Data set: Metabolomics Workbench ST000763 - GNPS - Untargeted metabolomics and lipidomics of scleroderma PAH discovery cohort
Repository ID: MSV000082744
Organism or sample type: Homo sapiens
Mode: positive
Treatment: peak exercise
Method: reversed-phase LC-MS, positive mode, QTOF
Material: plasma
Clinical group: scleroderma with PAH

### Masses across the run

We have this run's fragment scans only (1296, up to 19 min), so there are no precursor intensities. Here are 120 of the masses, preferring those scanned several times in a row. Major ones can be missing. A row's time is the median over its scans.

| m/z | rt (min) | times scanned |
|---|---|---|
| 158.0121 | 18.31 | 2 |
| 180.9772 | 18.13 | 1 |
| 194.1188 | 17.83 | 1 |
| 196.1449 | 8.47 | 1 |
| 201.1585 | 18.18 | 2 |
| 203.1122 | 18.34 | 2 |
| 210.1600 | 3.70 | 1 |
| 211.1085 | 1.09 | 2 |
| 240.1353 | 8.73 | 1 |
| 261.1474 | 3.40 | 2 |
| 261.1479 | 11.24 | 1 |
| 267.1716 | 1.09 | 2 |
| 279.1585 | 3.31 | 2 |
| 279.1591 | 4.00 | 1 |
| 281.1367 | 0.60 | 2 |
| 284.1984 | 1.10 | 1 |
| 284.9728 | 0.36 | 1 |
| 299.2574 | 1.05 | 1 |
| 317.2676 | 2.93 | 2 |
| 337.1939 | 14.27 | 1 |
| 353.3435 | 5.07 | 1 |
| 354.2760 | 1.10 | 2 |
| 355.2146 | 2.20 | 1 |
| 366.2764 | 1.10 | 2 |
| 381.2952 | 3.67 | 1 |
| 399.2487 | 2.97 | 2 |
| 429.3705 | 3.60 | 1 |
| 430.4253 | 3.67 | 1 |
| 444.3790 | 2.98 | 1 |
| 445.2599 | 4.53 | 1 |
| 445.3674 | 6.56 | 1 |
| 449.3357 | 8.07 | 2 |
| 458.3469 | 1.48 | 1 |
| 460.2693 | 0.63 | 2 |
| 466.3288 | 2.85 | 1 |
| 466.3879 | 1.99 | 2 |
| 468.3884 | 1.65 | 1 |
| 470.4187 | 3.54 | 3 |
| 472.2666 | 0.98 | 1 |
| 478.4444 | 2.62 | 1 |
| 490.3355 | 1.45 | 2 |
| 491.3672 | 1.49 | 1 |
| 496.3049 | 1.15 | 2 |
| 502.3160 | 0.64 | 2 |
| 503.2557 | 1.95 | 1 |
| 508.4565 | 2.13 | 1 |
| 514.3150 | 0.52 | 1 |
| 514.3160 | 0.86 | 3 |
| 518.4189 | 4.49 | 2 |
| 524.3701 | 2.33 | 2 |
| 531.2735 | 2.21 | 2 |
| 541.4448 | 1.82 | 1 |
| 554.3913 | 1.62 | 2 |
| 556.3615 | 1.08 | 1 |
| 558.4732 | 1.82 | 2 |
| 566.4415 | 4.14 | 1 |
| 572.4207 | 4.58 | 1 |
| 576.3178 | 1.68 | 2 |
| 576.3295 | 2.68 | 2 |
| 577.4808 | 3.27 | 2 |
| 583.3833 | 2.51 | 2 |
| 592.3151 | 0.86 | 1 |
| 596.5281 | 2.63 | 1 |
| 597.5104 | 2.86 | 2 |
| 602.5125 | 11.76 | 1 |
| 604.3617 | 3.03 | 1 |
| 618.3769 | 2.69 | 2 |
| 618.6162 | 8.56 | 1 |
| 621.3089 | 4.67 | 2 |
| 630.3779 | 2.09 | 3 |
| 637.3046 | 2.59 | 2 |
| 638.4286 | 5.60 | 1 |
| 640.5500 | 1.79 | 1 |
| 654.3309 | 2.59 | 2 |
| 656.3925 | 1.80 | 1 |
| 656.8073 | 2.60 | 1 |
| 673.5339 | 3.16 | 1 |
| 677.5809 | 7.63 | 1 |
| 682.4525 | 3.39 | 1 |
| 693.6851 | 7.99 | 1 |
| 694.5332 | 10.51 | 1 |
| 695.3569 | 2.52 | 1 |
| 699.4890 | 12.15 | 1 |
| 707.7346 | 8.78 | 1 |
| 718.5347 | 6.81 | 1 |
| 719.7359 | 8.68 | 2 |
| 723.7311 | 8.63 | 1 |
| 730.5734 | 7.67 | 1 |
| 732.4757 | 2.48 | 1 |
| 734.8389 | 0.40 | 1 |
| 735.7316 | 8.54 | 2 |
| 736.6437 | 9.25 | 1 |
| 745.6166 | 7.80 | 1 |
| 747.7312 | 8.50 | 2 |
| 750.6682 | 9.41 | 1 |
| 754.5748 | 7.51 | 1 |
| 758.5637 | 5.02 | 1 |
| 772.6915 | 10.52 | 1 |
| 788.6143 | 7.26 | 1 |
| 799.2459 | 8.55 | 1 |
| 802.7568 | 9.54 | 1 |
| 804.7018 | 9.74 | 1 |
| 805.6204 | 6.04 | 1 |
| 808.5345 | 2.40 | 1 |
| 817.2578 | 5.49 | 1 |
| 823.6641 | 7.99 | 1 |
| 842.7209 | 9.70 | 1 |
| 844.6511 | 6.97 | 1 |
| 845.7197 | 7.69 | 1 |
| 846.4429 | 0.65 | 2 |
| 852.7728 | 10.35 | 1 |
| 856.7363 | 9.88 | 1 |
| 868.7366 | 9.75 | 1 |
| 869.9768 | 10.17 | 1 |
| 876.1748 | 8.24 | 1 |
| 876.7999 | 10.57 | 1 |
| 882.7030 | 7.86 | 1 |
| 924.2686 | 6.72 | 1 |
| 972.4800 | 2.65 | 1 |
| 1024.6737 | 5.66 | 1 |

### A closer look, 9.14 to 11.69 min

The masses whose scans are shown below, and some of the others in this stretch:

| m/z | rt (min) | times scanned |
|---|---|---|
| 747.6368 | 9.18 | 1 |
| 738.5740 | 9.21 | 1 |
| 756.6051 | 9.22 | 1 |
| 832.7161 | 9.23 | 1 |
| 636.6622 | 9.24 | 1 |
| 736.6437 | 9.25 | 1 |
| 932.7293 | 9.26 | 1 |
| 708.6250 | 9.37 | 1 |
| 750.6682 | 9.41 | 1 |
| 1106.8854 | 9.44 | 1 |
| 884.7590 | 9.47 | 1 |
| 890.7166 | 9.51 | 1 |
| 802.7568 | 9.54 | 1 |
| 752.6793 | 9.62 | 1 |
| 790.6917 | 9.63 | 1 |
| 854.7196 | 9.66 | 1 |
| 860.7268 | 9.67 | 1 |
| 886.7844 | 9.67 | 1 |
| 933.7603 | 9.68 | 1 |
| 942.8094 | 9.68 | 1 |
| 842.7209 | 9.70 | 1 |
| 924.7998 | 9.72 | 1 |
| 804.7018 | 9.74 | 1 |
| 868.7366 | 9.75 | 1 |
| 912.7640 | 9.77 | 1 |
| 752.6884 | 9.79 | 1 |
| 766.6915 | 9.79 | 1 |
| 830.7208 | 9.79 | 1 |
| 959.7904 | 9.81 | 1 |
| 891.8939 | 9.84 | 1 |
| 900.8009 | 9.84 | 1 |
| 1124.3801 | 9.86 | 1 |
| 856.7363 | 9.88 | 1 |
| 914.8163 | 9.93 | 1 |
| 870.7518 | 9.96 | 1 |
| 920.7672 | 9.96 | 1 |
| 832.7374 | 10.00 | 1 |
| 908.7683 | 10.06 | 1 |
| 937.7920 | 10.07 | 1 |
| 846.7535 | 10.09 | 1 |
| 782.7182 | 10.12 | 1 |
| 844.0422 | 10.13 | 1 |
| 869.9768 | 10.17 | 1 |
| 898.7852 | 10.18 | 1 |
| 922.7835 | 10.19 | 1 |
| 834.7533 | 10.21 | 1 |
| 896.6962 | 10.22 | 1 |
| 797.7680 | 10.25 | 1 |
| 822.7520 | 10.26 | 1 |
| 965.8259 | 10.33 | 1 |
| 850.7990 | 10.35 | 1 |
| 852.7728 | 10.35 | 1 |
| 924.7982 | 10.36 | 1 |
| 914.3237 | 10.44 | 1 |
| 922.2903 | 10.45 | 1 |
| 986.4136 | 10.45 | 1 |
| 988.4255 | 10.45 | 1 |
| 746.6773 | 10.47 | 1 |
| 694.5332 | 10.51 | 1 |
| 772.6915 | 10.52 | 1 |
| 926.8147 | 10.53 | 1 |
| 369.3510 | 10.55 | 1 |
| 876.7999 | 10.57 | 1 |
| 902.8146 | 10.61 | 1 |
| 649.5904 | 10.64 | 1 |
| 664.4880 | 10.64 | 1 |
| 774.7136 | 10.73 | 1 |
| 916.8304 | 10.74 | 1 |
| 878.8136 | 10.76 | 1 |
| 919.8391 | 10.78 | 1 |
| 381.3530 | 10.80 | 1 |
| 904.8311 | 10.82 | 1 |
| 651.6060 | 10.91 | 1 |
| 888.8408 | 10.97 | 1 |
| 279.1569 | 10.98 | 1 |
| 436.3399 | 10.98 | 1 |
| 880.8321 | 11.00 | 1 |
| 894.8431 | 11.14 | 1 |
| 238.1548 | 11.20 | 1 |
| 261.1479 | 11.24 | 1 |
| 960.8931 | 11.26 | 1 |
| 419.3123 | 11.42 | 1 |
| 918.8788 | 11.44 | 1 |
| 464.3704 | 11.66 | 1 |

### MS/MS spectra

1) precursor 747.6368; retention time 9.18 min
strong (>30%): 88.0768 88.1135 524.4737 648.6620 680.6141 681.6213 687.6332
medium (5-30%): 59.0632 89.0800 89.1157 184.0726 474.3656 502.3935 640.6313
Tentative composition C49H83N2O3+. This ion alone may not settle the call.

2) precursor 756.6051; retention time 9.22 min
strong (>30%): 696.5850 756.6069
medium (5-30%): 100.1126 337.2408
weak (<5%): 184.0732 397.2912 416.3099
Precursor loses C2H4O2 to 696.5850. By mass alone: 100.1126 C6H14N+.

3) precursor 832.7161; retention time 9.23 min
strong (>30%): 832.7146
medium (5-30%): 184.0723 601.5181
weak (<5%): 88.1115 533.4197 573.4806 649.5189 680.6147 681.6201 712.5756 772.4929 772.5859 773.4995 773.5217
Level 3: PC O-40:0 | C48H98NO7P | [M+H]+.
Peak assignments: 88.1115 C5H14N+; 184.0723 C5H15NO4P+; 649.5189 C36H74O7P+; 681.6201 C46H81O3+; 832.7146 C48H99NO7P+ (precursor)

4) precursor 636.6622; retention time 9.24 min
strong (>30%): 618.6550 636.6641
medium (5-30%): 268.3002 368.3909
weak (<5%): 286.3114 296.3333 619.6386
[M+H]+ of C42H85NO2; a weak lead is N-[(2S,3R)-3-hydroxyoctadecan-2-yl]tetracosanamide, CCCCCCCCCCCCCCCCCCCCCCCC(=O)NC(C)C(O)CCCCCCCCCCCCCCC or something close to it.
Peak assignments: 268.3002 C18H38N+; 286.3114 C18H40NO+; 618.6550 C42H84NO+; 636.6641 C42H86NO2+ (precursor)

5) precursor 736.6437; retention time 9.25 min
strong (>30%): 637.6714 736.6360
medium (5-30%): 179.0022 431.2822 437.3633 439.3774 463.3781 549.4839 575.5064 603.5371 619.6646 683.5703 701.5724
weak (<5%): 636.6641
The ion is best explained as C45H86NO6+.
Peak assignments: 437.3633 C27H49O4+; 439.3774 C27H51O4+; 463.3781 C29H51O4+; 636.6641 C42H86NO2+; 736.6360 C45H86NO6+ (precursor)

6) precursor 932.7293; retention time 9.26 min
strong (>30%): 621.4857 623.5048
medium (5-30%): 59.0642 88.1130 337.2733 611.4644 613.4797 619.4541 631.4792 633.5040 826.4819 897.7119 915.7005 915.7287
Tentative composition C59H98NO7+.
Peak assignments: 337.2733 C21H37O3+; 611.4644 C39H63O5+; 613.4797 C39H65O5+; 619.4541 C37H63O7+; 621.4857 C41H65O4+; 623.5048 C41H67O4+; 915.7287 C59H97NO6+•

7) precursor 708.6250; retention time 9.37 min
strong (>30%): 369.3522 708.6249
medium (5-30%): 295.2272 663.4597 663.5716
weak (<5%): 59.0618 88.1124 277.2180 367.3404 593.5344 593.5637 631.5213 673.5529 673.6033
Likely formula C47H78O3 ([M+NH4]+, ion C47H82NO3+). This scan alone may not settle the call.
Peak assignments: 295.2272 C18H31O3+; 369.3522 C27H45+; 593.5637 C42H73O+; 663.5716 C45H75O3+; 708.6249 C47H82NO3+ (precursor)

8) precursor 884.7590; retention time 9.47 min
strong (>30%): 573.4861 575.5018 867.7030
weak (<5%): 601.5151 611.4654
Tentative composition C56H100NO6+.

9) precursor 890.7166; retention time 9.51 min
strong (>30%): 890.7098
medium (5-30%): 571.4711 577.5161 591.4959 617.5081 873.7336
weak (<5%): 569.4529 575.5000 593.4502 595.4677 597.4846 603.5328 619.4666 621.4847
Tentative: TG 54:9 (C57H92O6, [M+NH4]+). Sum composition; the individual chains are not resolved.
Peak assignments: 571.4711 C37H63O4+; 577.5161 C37H69O4+; 591.4959 C37H67O5+

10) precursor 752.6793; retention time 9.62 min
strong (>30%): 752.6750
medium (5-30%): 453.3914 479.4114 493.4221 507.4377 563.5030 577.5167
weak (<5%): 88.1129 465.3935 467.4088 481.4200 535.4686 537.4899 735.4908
Ion formula C46H90NO6+; adduct and structure open.
Peak assignments: 453.3914 C28H53O4+; 465.3935 C29H53O4+; 467.4088 C29H55O4+; 479.4114 C30H55O4+; 493.4221 C31H57O4+; 507.4377 C32H59O4+; 537.4899 C34H65O4+; 563.5030 C36H67O4+; 577.5167 C37H69O4+; 752.6750 C46H90NO6+ (precursor)

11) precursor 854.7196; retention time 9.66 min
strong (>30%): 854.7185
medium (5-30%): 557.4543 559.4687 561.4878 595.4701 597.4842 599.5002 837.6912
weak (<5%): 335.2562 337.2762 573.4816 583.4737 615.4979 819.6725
Level 3: TG 51:6 | C54H92O6 | [M+NH4]+.
Peak assignments: 335.2562 C21H35O3+; 337.2762 C24H35N+•; 557.4543 C36H61O4+; 559.4687 C36H63O4+; 561.4878 C36H65O4+; 583.4737 C38H63O4+; 595.4701 C39H63O4+; 597.4842 C39H65O4+; 599.5002 C39H67O4+; 615.4979 C39H67O5+; 854.7185 C54H96NO6+ (precursor)

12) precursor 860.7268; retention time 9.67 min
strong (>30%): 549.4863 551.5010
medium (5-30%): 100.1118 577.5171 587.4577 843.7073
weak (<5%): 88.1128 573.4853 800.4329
Likely formula C53H94O7 ([M+NH4]+, ion C53H98NO7+).
Peak assignments: 549.4863 C35H65O4+; 551.5010 C35H67O4+; 577.5171 C37H69O4+; 843.7073 C53H95O7+

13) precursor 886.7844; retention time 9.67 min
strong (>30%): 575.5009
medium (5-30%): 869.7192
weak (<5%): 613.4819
Likely formula C56H100O6 ([M+NH4]+, ion C56H104NO6+).
Peak assignments: 575.5009 C37H67O4+

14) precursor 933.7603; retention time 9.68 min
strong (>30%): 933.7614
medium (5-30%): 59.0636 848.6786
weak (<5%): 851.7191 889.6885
Tentative composition C59H101N2O6+. This ion alone may not settle the call.

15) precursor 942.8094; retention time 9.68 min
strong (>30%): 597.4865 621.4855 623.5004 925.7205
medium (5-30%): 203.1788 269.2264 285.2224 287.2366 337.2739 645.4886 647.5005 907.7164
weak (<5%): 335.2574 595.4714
Ion formula C57H109NNaO7+; adduct and structure open. This ion alone may not settle the call.

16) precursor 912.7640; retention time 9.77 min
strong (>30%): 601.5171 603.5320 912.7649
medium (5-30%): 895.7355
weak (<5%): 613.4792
Tentative composition C57H102NO7+.
Peak assignments: 601.5171 C39H69O4+; 603.5320 C39H71O4+; 613.4792 C39H65O5+; 895.7355 C57H99O7+; 912.7649 C57H102NO7+ (precursor)

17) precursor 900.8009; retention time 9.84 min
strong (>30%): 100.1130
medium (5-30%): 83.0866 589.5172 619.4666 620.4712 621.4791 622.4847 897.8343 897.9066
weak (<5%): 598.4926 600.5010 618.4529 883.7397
Ion formula C57H106NO6+; adduct and structure open. This scan alone may not settle the call.
Peak assignments: 589.5172 C38H69O4+; 600.5010 C38H66NO4+

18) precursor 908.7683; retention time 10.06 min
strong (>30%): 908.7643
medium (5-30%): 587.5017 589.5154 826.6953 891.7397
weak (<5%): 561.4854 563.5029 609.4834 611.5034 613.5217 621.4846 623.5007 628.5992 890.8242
Ion formula C58H102NO6+; adduct and structure open. Likely class: Glycerolipids.
Peak assignments: 561.4854 C36H65O4+; 563.5029 C36H67O4+; 587.5017 C38H67O4+; 611.5034 C40H67O4+; 613.5217 C40H69O4+; 621.4846 C41H65O4+; 623.5007 C41H67O4+; 826.6953 C52H92NO6+; 891.7397 C58H99O6+; 908.7643 C58H102NO6+ (precursor)

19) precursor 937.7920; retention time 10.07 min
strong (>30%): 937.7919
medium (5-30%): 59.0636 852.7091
Tentative composition C59H105N2O6+. This ion alone may not settle the call.
Peak assignments: 852.7091 C54H94NO6+; 937.7919 C59H105N2O6+ (precursor)

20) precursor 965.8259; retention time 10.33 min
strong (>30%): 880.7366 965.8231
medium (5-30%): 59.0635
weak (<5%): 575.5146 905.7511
Tentative composition C61H109N2O6+. This ion alone may not settle the call.
Peak assignments: 880.7366 C56H98NO6+; 965.8231 C61H109N2O6+ (precursor)

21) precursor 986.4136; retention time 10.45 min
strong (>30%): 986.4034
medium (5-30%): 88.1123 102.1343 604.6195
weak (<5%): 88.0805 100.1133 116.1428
By mass alone: 116.1428 C7H18N+, 88.1123 C5H14N+.

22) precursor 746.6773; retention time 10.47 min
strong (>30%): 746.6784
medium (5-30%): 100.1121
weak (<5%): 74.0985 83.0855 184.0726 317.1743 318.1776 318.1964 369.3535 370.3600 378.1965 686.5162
Tentative composition C51H88NO2+.
Peak assignments: 83.0855 C6H11+; 746.6784 C51H88NO2+ (precursor)

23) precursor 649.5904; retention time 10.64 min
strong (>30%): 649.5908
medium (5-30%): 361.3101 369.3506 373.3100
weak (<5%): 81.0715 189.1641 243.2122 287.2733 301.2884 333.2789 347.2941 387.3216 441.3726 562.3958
Tentatively the lipid CE 18:2 (C45H76O2, [M+H]+).
Peak assignments: 189.1641 C14H21+; 287.2733 C21H35+; 301.2884 C22H37+; 333.2789 C22H37O2+; 347.2941 C23H39O2+; 361.3101 C24H41O2+; 369.3506 C27H45+; 373.3100 C25H41O2+; 441.3726 C30H49O2+; 649.5908 C45H77O2+ (precursor)

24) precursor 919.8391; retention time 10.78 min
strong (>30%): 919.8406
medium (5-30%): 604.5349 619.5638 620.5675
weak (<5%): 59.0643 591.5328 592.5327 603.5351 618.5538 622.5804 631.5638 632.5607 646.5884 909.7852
Tentative composition C57H111N2O6+. This ion alone may not settle the call.
Peak assignments: 603.5351 C39H71O4+; 632.5607 C40H74NO4+; 646.5884 C42H78O4+•; 919.8406 C57H111N2O6+ (precursor)

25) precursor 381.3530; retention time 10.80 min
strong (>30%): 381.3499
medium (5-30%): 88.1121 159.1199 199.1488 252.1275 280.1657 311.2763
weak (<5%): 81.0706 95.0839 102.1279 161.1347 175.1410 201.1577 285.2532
By mass alone: 102.1279 C6H16N+, 88.1121 C5H14N+, 81.0706 C6H9+.

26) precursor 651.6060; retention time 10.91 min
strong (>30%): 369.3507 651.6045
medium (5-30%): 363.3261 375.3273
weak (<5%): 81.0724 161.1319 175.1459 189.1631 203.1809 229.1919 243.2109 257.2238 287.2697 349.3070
Tentatively the lipid CE 18:1 (C45H78O2, [M+H]+).
Peak assignments: 161.1319 C12H17+; 189.1631 C14H21+; 243.2109 C18H27+; 363.3261 C24H43O2+; 369.3507 C27H45+; 375.3273 C25H43O2+; 651.6045 C45H79O2+ (precursor)

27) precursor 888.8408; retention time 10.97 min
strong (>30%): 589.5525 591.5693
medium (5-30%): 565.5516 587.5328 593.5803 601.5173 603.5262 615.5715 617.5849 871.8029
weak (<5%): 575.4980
Tentative composition C57H110NO5+.
Peak assignments: 589.5525 C39H73O3+; 591.5693 C39H75O3+; 615.5715 C41H75O3+; 617.5849 C41H77O3+

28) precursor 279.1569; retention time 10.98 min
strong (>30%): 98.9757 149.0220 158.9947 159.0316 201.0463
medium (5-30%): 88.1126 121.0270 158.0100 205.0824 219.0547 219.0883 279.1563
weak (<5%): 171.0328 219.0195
Reads as calcium adduct ion (CaC10H27N2O4+).

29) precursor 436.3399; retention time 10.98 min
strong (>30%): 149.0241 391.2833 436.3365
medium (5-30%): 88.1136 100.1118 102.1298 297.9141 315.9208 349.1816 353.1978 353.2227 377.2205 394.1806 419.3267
Precursor loses C2H7N to 391.2833. By mass alone: 100.1118 C6H14N+.

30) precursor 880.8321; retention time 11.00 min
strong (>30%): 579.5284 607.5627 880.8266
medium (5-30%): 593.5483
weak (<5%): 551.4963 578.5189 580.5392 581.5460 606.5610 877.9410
Ion formula C55H110NO6+; adduct and structure open. This scan alone may not settle the call.

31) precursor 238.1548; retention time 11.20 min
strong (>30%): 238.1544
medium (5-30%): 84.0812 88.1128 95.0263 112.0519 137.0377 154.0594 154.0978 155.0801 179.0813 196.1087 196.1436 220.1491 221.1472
Tentative composition C12H20N3O2+. This ion alone may not settle the call.
Peak assignments: 84.0812 C5H10N+; 88.1128 C5H14N+; 154.0978 C7H12N3O+; 179.0813 C9H11N2O2+; 196.1087 C9H14N3O2+; 196.1436 C10H18N3O+; 238.1544 C12H20N3O2+ (precursor)

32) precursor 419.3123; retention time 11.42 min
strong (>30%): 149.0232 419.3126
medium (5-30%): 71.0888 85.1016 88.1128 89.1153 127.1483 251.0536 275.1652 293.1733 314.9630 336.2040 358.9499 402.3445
Tentative composition C24H44NaO4+. This scan alone may not settle the call.

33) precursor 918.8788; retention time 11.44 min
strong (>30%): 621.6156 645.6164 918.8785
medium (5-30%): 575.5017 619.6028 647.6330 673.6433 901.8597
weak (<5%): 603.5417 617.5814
Tentative composition C59H116NO5+.
Peak assignments: 619.6028 C41H79O3+; 621.6156 C41H81O3+; 645.6164 C43H81O3+; 647.6330 C43H83O3+; 901.8597 C59H113O5+; 918.8785 C59H116NO5+ (precursor)

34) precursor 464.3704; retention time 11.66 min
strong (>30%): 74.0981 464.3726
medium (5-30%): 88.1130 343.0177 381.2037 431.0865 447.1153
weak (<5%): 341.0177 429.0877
Tentative composition C28H50NO4+. This scan alone may not settle the call.

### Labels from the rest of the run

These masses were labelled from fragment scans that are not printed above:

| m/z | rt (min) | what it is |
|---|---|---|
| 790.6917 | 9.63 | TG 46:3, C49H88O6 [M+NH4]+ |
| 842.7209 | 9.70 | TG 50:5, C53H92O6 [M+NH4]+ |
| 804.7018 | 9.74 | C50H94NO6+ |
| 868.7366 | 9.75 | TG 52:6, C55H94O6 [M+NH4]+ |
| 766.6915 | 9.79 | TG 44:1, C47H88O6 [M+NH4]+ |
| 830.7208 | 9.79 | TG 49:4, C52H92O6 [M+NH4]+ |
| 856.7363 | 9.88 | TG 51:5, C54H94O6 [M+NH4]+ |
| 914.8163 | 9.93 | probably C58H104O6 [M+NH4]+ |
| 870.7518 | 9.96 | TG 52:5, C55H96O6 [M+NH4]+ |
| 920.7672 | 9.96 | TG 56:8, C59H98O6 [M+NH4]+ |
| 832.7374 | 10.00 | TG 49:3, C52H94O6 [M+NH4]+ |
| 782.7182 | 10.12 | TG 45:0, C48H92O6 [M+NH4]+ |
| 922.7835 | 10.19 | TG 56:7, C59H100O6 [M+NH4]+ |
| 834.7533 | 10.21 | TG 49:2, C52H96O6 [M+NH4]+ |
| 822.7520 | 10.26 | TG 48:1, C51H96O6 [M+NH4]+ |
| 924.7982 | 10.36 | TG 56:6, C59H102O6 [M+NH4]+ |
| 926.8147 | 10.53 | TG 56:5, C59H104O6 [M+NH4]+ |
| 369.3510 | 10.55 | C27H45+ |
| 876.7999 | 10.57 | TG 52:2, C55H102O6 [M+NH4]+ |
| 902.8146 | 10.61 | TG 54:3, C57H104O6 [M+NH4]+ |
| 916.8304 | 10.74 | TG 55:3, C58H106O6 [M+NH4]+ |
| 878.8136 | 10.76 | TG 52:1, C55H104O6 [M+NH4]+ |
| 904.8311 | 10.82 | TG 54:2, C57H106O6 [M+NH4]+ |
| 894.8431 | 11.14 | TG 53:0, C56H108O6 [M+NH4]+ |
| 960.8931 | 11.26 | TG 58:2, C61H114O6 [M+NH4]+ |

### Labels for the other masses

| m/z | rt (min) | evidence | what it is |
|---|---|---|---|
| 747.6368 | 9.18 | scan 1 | tentatively C49H83N2O3+ |
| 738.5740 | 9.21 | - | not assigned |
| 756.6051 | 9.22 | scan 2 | not assigned |
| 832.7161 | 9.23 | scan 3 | PC O-40:0, C48H98NO7P [M+H]+ |
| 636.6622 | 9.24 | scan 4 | tentatively N-[(2S,3R)-3-hydroxyoctadecan-2-yl]tetracosanamide or an isomer, C42H85NO2 [M+H]+ |
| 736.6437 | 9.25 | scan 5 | C45H86NO6+ |
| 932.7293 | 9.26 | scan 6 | tentatively C59H98NO7+ |
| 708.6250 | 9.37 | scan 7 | probably C47H78O3 [M+NH4]+ |
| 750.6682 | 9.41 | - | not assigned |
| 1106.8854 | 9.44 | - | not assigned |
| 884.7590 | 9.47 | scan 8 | perhaps an isotope peak of C56H100NO6+ |
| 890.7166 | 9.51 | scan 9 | tentatively TG 54:9 or an isomer, C57H92O6 [M+NH4]+ |
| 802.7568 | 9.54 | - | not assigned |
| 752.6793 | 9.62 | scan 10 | C46H90NO6+ |
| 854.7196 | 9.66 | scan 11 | TG 51:6, C54H92O6 [M+NH4]+ |
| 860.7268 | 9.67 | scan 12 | probably C53H94O7 [M+NH4]+ |
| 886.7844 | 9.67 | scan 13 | probably C56H100O6 [M+NH4]+ |
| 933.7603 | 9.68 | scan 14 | tentatively C59H101N2O6+ |
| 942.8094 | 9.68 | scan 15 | probably C57H109NNaO7+ |
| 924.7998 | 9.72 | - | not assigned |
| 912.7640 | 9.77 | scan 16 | tentatively C57H102NO7+ |
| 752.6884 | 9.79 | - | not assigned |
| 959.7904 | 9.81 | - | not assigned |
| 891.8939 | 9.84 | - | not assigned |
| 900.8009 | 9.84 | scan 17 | probably C57H106NO6+ |
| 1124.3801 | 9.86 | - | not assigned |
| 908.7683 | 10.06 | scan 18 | C58H102NO6+ |
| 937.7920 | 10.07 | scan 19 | tentatively C59H105N2O6+ |
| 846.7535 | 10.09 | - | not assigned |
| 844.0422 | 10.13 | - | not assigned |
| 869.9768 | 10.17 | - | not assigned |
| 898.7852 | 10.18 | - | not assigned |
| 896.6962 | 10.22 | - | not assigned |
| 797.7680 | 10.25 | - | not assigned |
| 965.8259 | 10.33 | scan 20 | tentatively C61H109N2O6+ |
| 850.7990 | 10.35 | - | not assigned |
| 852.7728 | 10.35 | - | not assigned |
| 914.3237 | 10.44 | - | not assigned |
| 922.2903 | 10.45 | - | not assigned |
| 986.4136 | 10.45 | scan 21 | not assigned |
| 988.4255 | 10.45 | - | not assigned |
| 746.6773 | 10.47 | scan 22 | tentatively C51H88NO2+ |
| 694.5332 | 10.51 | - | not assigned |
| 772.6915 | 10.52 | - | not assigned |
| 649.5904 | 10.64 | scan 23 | tentatively CE 18:2, C45H76O2 [M+H]+ |
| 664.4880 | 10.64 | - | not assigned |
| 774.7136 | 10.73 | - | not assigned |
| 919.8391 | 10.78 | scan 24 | tentatively C57H111N2O6+ |
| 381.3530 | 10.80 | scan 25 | not assigned |
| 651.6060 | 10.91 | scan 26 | tentatively CE 18:1, C45H78O2 [M+H]+ |
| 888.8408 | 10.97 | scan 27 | tentatively C57H110NO5+ |
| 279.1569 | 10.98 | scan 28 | probably a calcium adduct ion |
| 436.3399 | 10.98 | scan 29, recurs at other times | not assigned (perhaps background, or a peak's tail) |
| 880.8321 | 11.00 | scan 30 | probably C55H110NO6+ |
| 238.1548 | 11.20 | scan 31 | tentatively C12H20N3O2+ |
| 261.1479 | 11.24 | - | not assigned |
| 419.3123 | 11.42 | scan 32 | tentatively C24H44NaO4+ |
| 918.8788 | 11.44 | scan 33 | tentatively C59H116NO5+ |
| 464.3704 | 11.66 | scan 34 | tentatively C28H50NO4+ |